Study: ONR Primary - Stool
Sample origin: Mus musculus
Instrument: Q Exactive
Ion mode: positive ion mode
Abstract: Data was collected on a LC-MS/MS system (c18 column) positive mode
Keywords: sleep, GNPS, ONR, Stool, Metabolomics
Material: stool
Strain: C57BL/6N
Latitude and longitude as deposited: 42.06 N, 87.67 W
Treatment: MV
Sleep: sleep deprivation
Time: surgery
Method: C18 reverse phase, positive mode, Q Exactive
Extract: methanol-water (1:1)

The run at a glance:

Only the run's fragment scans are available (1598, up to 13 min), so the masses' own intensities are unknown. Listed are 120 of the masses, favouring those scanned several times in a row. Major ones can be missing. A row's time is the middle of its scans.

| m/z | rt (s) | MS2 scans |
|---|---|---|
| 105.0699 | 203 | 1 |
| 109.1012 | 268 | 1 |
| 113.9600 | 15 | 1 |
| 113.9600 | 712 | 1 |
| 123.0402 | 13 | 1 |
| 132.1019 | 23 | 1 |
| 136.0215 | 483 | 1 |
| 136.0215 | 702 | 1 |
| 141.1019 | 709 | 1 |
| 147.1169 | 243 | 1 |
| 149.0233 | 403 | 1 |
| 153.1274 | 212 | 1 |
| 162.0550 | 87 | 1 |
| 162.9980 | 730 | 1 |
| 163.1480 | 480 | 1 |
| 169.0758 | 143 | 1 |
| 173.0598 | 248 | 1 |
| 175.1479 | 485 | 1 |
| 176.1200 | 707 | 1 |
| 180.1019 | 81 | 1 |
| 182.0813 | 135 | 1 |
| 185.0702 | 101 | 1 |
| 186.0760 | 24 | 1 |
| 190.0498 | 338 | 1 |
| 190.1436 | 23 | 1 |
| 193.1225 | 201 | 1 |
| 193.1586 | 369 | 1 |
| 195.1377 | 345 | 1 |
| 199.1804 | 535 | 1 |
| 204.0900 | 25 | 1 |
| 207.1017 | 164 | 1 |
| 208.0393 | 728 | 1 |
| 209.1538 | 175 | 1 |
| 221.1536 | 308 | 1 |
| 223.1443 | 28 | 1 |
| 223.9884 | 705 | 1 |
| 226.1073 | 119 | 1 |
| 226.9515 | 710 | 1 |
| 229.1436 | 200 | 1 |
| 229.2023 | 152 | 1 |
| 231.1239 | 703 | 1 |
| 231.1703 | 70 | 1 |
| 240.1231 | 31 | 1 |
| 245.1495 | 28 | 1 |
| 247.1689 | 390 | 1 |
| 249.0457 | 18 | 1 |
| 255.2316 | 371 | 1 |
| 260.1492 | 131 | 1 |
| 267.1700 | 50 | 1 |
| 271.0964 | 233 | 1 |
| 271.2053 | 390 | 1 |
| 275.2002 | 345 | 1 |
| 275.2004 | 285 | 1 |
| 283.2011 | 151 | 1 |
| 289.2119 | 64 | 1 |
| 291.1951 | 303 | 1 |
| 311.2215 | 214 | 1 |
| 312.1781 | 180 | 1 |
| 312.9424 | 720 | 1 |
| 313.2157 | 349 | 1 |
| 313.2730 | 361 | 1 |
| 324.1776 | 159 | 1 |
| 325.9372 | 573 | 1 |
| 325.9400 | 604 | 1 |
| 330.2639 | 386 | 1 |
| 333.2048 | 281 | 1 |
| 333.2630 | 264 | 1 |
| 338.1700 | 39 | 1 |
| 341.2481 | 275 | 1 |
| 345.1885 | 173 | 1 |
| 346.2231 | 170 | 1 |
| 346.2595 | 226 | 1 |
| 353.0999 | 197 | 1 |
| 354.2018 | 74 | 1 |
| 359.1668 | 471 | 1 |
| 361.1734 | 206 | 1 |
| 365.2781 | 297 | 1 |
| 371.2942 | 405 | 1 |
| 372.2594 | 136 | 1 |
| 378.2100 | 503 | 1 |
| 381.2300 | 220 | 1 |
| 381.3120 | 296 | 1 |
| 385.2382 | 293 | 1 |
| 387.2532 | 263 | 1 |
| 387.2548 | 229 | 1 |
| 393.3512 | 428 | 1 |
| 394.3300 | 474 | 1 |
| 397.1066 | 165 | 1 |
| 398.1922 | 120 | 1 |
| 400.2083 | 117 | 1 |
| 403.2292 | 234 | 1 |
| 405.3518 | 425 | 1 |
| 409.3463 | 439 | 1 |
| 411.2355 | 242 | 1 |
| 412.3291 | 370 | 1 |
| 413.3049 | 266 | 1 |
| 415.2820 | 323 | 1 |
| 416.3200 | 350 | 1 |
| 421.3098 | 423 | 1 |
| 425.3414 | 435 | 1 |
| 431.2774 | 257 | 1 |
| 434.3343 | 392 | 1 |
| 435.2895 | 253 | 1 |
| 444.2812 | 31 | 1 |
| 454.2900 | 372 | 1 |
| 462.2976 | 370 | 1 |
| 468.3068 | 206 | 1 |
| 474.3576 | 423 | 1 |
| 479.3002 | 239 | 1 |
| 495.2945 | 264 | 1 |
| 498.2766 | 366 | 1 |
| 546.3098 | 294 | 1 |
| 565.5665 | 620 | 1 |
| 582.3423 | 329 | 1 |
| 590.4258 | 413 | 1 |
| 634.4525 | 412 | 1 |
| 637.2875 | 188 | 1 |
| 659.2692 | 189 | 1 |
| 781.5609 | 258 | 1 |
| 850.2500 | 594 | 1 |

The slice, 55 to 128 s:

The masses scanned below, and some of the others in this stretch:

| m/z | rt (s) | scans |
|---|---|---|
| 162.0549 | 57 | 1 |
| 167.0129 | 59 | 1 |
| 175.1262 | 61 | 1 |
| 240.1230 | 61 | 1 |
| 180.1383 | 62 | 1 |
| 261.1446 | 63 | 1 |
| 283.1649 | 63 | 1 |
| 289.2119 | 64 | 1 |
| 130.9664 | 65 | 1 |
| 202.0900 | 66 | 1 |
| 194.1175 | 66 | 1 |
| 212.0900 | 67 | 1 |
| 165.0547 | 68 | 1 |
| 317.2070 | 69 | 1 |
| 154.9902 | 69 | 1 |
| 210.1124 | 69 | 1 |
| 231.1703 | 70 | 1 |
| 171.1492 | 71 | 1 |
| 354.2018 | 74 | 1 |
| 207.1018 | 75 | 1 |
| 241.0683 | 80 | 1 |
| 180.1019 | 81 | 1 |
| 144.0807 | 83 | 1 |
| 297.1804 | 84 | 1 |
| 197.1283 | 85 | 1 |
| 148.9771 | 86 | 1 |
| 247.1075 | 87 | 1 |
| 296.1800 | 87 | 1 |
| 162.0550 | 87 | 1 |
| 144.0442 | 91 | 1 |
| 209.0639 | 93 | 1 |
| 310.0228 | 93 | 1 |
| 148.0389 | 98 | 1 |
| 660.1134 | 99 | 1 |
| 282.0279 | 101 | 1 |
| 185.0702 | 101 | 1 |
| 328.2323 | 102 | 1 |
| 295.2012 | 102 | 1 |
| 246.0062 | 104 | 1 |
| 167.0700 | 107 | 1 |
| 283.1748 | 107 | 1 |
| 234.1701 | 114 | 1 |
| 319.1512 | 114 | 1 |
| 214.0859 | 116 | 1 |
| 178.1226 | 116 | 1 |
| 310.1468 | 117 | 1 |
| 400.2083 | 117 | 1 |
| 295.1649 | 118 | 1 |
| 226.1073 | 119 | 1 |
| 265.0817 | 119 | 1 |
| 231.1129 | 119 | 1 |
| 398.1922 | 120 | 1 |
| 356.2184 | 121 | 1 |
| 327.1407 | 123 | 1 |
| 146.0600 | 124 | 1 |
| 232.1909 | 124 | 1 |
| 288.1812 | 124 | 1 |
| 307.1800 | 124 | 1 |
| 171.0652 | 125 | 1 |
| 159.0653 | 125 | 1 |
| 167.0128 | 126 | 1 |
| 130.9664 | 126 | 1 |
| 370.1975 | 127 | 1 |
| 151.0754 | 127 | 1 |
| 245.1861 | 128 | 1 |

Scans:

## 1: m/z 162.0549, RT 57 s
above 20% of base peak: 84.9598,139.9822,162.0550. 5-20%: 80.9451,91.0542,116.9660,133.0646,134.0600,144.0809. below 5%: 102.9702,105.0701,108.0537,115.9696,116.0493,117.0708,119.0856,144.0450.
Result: The ion is C9H8NO2+. A better scan would help confirm this.

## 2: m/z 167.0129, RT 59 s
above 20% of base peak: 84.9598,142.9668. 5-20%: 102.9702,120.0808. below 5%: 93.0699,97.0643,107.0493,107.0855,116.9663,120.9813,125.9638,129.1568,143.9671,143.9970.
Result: Reads as calcium adduct ion (CaC5H7N2O2+).

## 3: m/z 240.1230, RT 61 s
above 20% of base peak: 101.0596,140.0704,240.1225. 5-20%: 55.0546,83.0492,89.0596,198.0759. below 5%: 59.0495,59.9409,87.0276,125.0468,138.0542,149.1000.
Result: The ion is C12H18NO4+. A better scan would help confirm this.
Peaks:
- 240.1225 precursor
- 198.0759 C9H12NO4+
- 140.0704 C7H10NO2+
- 138.0542 C7H8NO2+
- 101.0596 C5H9O2+
- 89.0596 C4H9O2+
- 83.0492 C5H7O+
- 59.0495 C3H7O+
- 55.0546 C4H7+

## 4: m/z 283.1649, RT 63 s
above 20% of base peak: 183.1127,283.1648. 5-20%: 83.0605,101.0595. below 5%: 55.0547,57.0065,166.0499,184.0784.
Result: Tentative composition C14H23N2O4+.
Peaks:
- 283.1648 precursor
- 183.1127 C9H15N2O2+
- 166.0499 C8H8NO3+
- 101.0595 C5H9O2+
- 83.0605 C4H7N2+
- 55.0547 C4H7+
Structure candidates for C14H23N2O4 [M]+, most likely first:
- Cc1n(CCCCC(=O)O)cc[n+]1CCCCC(=O)O (in silico) 16%
- something else 84%

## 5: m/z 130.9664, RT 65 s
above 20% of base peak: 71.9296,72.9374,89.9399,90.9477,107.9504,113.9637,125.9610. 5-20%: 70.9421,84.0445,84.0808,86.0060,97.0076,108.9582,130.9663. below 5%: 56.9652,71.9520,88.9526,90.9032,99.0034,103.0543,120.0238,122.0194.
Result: Reads as inorganic or metal-containing ion.

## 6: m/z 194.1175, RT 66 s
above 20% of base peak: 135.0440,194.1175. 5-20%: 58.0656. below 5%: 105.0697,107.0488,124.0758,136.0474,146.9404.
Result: C11H16NO2+; most likely C11H16NO2 as [M]+. No structure assigned.
Peaks:
- 194.1175 precursor
- 135.0440 C8H7O2+
- 107.0488 C7H7O+
- 58.0656 C3H8N+
Structure candidates for C11H16NO2 [M]+, most likely first:
- (4-carboxyphenyl)methyl-trimethylazanium, C[N+](C)(C)Cc1ccc(C(=O)O)cc1 50%
- (3-carboxyphenyl)methyl-trimethylazanium, C[N+](C)(C)Cc1cccc(C(=O)O)c1 6%
- something else 44%

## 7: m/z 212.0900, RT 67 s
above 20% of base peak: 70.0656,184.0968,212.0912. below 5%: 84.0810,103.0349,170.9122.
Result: C10H14NO4+; most likely C10H13NO4 as [M+H]+. No structure assigned.
Peaks:
- 212.0912 precursor
- 184.0968 C9H14NO3+
- 84.0810 C5H10N+
- 70.0656 C4H8N+
Structure candidates, most likely first:
- O=C(CO)C1C(=O)CC2CCCN2C1=O as [M+H]+ 9%
- CC(CC(=O)O)C(=O)N1CCCC1C(=O)O as [M+H-H2O]+ 4%
- something else 87%

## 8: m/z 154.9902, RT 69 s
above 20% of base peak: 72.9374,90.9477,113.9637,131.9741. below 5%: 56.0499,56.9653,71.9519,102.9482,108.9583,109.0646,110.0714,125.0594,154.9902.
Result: Reads as inorganic or metal-containing ion.

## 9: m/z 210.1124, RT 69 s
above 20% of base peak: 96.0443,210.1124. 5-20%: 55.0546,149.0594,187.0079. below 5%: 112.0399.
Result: C11H16NO3+; most likely C11H15NO3 as [M+H]+. No structure assigned.
Peaks:
- 210.1124 precursor
- 149.0594 C9H9O2+
- 112.0399 C5H6NO2+
- 96.0443 C5H6NO+
- 55.0546 C4H7+

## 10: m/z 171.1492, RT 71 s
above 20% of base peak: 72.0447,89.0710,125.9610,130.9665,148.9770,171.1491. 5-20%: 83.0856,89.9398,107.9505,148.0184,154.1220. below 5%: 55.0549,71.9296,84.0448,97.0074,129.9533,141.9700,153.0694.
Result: Tentative composition C9H19N2O+.

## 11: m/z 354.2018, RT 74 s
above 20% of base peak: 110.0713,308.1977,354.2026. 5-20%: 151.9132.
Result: C17H28N3O5+; most likely C17H27N3O5 as [M+H]+. No structure assigned.
Peaks:
- 354.2026 precursor
- 308.1977 C16H26N3O3+
- 110.0713 C5H8N3+
Structure candidates for C17H27N3O5 [M+H]+, most likely first:
- CC(C)C1C(C(=O)NC(Cc2cnc[nH]2)C(=O)O)CC(C)C(O)C1O (in silico) 6%
- CCCCCC1OC(O)CC1n1cnc(CC(NC(C)=O)C(=O)O)c1 4%
- O=C(O)CCCCCCCCCC(=O)NC(Cc1cnc[nH]1)C(=O)O (in silico) 3%
- something else 87%

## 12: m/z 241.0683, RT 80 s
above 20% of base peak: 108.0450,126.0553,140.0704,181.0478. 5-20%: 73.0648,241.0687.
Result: Tentative composition C9H14NaO6+.

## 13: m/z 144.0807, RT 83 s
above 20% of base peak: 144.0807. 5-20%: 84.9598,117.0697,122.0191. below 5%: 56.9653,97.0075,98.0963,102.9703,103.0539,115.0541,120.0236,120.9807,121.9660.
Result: The ion is C10H10N+. This ion alone may not settle the call.

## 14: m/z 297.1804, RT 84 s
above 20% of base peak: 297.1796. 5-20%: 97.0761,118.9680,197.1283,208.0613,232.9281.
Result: Tentative composition C15H25N2O4+. A better scan would help confirm this.

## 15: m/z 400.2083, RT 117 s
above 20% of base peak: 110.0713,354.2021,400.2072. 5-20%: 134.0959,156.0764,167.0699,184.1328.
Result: C18H30N3O7+; most likely C18H29N3O7 as [M+H]+. No structure assigned. A better scan would help confirm this.
Peaks:
- 400.2072 precursor
- 354.2021 C17H28N3O5+
- 184.1328 C10H18NO2+
- 167.0699 C9H11O3+
- 156.0764 C6H10N3O2+
- 134.0959 C9H12N+
- 110.0713 C5H8N3+
Structure candidates for C18H29N3O7 [M+H]+, most likely first:
- O=C(CCCCCCCC(=O)OCC(O)CO)NC(Cc1cnc[nH]1)C(=O)O (in silico) 9%
- CCC(CO)(CO)COC(=O)CCCCC(=O)NC(Cc1cnc[nH]1)C(=O)O (in silico) 3%
- something else 88%

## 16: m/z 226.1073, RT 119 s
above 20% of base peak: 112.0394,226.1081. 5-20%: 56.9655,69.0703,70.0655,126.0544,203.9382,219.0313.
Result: Tentative composition C11H16NO4+.
Peaks:
- 226.1081 precursor
- 126.0544 C6H8NO2+
- 112.0394 C5H6NO2+
- 70.0655 C4H8N+
- 69.0703 C5H9+

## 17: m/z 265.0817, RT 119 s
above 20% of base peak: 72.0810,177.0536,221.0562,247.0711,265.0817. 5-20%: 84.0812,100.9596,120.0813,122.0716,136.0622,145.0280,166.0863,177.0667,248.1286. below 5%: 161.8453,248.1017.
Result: Tentative composition C12H13N2O5+.
Peaks:
- 265.0817 precursor
- 247.0711 C12H11N2O4+
- 221.0562 C10H9N2O4+
- 177.0667 C9H9N2O2+
- 166.0863 C9H12NO2+
- 145.0280 C9H5O2+
- 120.0813 C8H10N+

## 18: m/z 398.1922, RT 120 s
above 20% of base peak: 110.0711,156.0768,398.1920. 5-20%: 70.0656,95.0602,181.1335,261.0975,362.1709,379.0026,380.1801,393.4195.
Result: C18H28N3O7+; most likely C18H27N3O7 as [M+H]+. No structure assigned. A better scan would help confirm this.
Peaks:
- 398.1920 precursor
- 362.1709 C18H24N3O5+
- 261.0975 C11H17O7+
- 181.1335 C10H17N2O+
- 156.0768 C6H10N3O2+
- 110.0711 C5H8N3+
- 95.0602 C5H7N2+
- 70.0656 C4H8N+

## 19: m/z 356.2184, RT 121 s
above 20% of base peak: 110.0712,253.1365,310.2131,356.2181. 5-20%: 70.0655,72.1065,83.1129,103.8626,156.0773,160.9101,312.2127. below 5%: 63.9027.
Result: C17H30N3O5+; most likely C17H29N3O5 as [M+H]+. No structure assigned. Likely class: Carboxylic acids and derivatives. A better scan would help confirm this.
Peaks:
- 356.2181 precursor
- 310.2131 C16H28N3O3+
- 156.0773 C6H10N3O2+
- 110.0712 C5H8N3+
- 70.0655 C4H8N+

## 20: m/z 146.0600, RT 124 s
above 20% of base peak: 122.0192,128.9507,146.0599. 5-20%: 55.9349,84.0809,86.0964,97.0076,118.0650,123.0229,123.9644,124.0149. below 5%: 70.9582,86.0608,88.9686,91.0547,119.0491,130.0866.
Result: The ion is C9H8NO+. A better scan would help confirm this. Much of the strong signal is not assigned to this ion.

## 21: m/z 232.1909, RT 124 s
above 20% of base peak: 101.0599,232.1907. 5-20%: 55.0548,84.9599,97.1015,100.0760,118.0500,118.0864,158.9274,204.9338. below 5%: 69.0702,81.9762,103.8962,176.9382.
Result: Tentative composition C12H26NO3+.
Peaks:
- 232.1907 precursor
- 118.0864 C5H12NO2+
- 118.0500 C4H8NO3+
- 101.0599 C5H9O2+
- 100.0760 C5H10NO+
- 97.1015 C7H13+
- 69.0702 C5H9+
- 55.0548 C4H7+

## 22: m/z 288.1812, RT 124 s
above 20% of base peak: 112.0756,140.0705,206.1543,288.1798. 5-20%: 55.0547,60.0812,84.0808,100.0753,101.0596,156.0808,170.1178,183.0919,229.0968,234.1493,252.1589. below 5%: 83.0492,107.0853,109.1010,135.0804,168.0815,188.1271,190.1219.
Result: C14H26NO5+; most likely C14H25NO5 as [M+H]+. No structure assigned. A better scan would help confirm this.
Peaks:
- 288.1798 precursor
- 252.1589 C14H22NO3+
- 234.1493 C14H20NO2+
- 206.1543 C13H20NO+
- 190.1219 C12H16NO+
- 170.1178 C9H16NO2+
- 156.0808 C11H10N+
- 140.0705 C7H10NO2+
- 135.0804 C9H11O+
- 112.0756 C6H10NO+
- 109.1010 C8H13+
- 107.0853 C8H11+
- 101.0596 C5H9O2+
- 100.0753 C5H10NO+
- 84.0808 C5H10N+
- 83.0492 C5H7O+
- 60.0812 C3H10N+
- 55.0547 C4H7+

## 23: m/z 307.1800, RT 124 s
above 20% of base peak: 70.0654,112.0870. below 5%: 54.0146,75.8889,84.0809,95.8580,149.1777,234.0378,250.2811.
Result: Low-mass fragments fit 112.0870 C5H10N3+, 70.0654 C4H8N+. Often a marker: 70.0654 (proline immonium); isomers are possible. Formula: undetermined. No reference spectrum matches.

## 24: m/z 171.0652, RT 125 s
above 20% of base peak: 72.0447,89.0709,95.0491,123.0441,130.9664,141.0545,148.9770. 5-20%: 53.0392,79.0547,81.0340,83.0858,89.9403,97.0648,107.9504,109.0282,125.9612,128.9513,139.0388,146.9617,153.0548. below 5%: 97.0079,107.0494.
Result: C8H11O4+; most likely C8H10O4 as [M+H]+. No structure assigned.
Peaks:
- 153.0548 C8H9O3+
- 141.0545 C7H9O3+
- 139.0388 C7H7O3+
- 123.0441 C7H7O2+
- 109.0282 C6H5O2+
- 97.0648 C6H9O+
- 95.0491 C6H7O+
- 83.0858 C6H11+
- 81.0340 C5H5O+
- 79.0547 C6H7+
- 53.0392 C4H5+
Structure candidates for C8H10O4 [M+H]+, most likely first:
- 6-hydroxy-4,6,7,8-tetrahydro-1,3-benzodioxin-5-one, O=C1C2=C(CCC1O)OCOC2 10%
- something else 90%

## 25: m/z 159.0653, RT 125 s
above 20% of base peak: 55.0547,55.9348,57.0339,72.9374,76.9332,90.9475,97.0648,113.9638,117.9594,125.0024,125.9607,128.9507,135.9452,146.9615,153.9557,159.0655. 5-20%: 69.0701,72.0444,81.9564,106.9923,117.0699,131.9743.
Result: Tentative composition C7H11O4+. A better scan would help confirm this.

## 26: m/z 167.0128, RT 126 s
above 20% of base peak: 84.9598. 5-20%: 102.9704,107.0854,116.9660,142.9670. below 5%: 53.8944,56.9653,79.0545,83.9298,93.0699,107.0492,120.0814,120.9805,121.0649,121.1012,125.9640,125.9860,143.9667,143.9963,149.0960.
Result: Reads as calcium adduct ion (CaC5H7N2O2+).

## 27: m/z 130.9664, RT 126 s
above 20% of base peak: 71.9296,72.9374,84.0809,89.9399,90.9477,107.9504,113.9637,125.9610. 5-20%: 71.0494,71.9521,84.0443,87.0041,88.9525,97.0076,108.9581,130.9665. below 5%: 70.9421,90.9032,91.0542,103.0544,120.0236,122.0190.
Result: Reads as inorganic or metal-containing ion.

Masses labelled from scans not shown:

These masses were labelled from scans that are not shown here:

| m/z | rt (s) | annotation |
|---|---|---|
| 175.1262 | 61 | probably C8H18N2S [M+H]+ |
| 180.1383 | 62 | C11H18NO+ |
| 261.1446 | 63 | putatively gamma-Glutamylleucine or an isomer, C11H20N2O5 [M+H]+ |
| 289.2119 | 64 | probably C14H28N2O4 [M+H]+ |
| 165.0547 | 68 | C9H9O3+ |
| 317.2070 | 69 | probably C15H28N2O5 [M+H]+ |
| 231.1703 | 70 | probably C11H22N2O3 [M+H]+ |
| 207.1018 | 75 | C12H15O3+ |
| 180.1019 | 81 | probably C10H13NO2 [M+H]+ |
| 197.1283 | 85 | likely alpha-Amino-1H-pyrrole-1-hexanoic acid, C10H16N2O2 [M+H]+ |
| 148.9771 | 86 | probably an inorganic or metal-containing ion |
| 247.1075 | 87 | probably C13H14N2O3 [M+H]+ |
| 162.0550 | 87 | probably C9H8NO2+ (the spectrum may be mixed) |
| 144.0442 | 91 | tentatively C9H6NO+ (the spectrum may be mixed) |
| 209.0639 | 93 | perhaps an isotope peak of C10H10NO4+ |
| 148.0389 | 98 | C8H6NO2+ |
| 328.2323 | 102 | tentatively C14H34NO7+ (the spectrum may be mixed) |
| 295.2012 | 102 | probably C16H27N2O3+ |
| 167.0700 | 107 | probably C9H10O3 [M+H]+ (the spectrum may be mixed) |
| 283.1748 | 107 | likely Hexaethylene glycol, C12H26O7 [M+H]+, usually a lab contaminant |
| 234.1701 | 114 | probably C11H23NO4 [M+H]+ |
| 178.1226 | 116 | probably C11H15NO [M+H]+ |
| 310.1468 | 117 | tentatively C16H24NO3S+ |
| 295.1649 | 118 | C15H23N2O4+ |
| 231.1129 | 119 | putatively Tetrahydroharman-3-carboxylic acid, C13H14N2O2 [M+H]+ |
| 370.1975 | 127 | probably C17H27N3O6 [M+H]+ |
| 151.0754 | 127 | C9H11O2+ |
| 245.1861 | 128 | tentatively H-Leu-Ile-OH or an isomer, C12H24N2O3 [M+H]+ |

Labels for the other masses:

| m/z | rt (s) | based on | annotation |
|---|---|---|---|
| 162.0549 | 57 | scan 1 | probably C9H8NO2+ |
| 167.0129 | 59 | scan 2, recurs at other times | probably a calcium adduct ion (perhaps background, or a peak's tail) |
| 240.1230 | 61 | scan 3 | probably C12H18NO4+ |
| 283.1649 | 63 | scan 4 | tentatively C14H23N2O4+ |
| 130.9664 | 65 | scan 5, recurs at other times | probably an inorganic or metal-containing ion (perhaps background, or a peak's tail) |
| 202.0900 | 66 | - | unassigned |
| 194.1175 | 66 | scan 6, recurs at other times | probably C11H16NO2 [M]+ (perhaps background, or a peak's tail) |
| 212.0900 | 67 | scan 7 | probably C10H13NO4 [M+H]+ |
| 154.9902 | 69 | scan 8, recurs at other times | probably an inorganic or metal-containing ion (perhaps background, or a peak's tail) |
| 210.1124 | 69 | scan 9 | probably C11H15NO3 [M+H]+ |
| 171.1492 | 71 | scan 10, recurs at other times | tentatively C9H19N2O+ (perhaps background, or a peak's tail) |
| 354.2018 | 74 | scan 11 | probably C17H27N3O5 [M+H]+ |
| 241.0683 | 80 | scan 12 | tentatively C9H14NaO6+ |
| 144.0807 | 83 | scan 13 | probably C10H10N+ |
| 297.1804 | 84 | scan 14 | tentatively C15H25N2O4+ |
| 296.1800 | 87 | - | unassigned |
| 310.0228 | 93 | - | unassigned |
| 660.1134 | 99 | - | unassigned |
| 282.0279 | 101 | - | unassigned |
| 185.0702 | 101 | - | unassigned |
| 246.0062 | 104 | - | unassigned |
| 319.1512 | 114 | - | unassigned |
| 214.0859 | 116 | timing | probably [M+H-NH3]+ of the molecule that gives 231.1129 (putatively Tetrahydroharman-3-carboxylic acid) |
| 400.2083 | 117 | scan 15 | probably C18H29N3O7 [M+H]+ |
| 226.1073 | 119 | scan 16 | tentatively C11H16NO4+ |
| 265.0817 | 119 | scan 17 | tentatively C12H13N2O5+ |
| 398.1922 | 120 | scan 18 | probably C18H27N3O7 [M+H]+ |
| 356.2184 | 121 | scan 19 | probably C17H29N3O5 [M+H]+ |
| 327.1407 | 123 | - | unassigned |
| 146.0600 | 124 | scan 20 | probably C9H8NO+ (the spectrum may be mixed) |
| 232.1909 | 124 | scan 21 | tentatively C12H26NO3+ |
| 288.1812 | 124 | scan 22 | probably C14H25NO5 [M+H]+ |
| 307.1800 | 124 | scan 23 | unassigned |
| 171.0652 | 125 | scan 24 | probably C8H10O4 [M+H]+ |
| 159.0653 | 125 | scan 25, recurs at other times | tentatively C7H11O4+ (perhaps background, or a peak's tail) |
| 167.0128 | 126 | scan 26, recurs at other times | probably a calcium adduct ion (perhaps background, or a peak's tail) |
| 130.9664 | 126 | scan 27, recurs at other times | probably an inorganic or metal-containing ion (perhaps background, or a peak's tail) |

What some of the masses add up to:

- At 119 s, 2 masses probably come from one molecule, putatively Tetrahydroharman-3-carboxylic acid (C13H14N2O2): 231.1129 [M+H]+ and 214.0859 [M+H-NH3]+.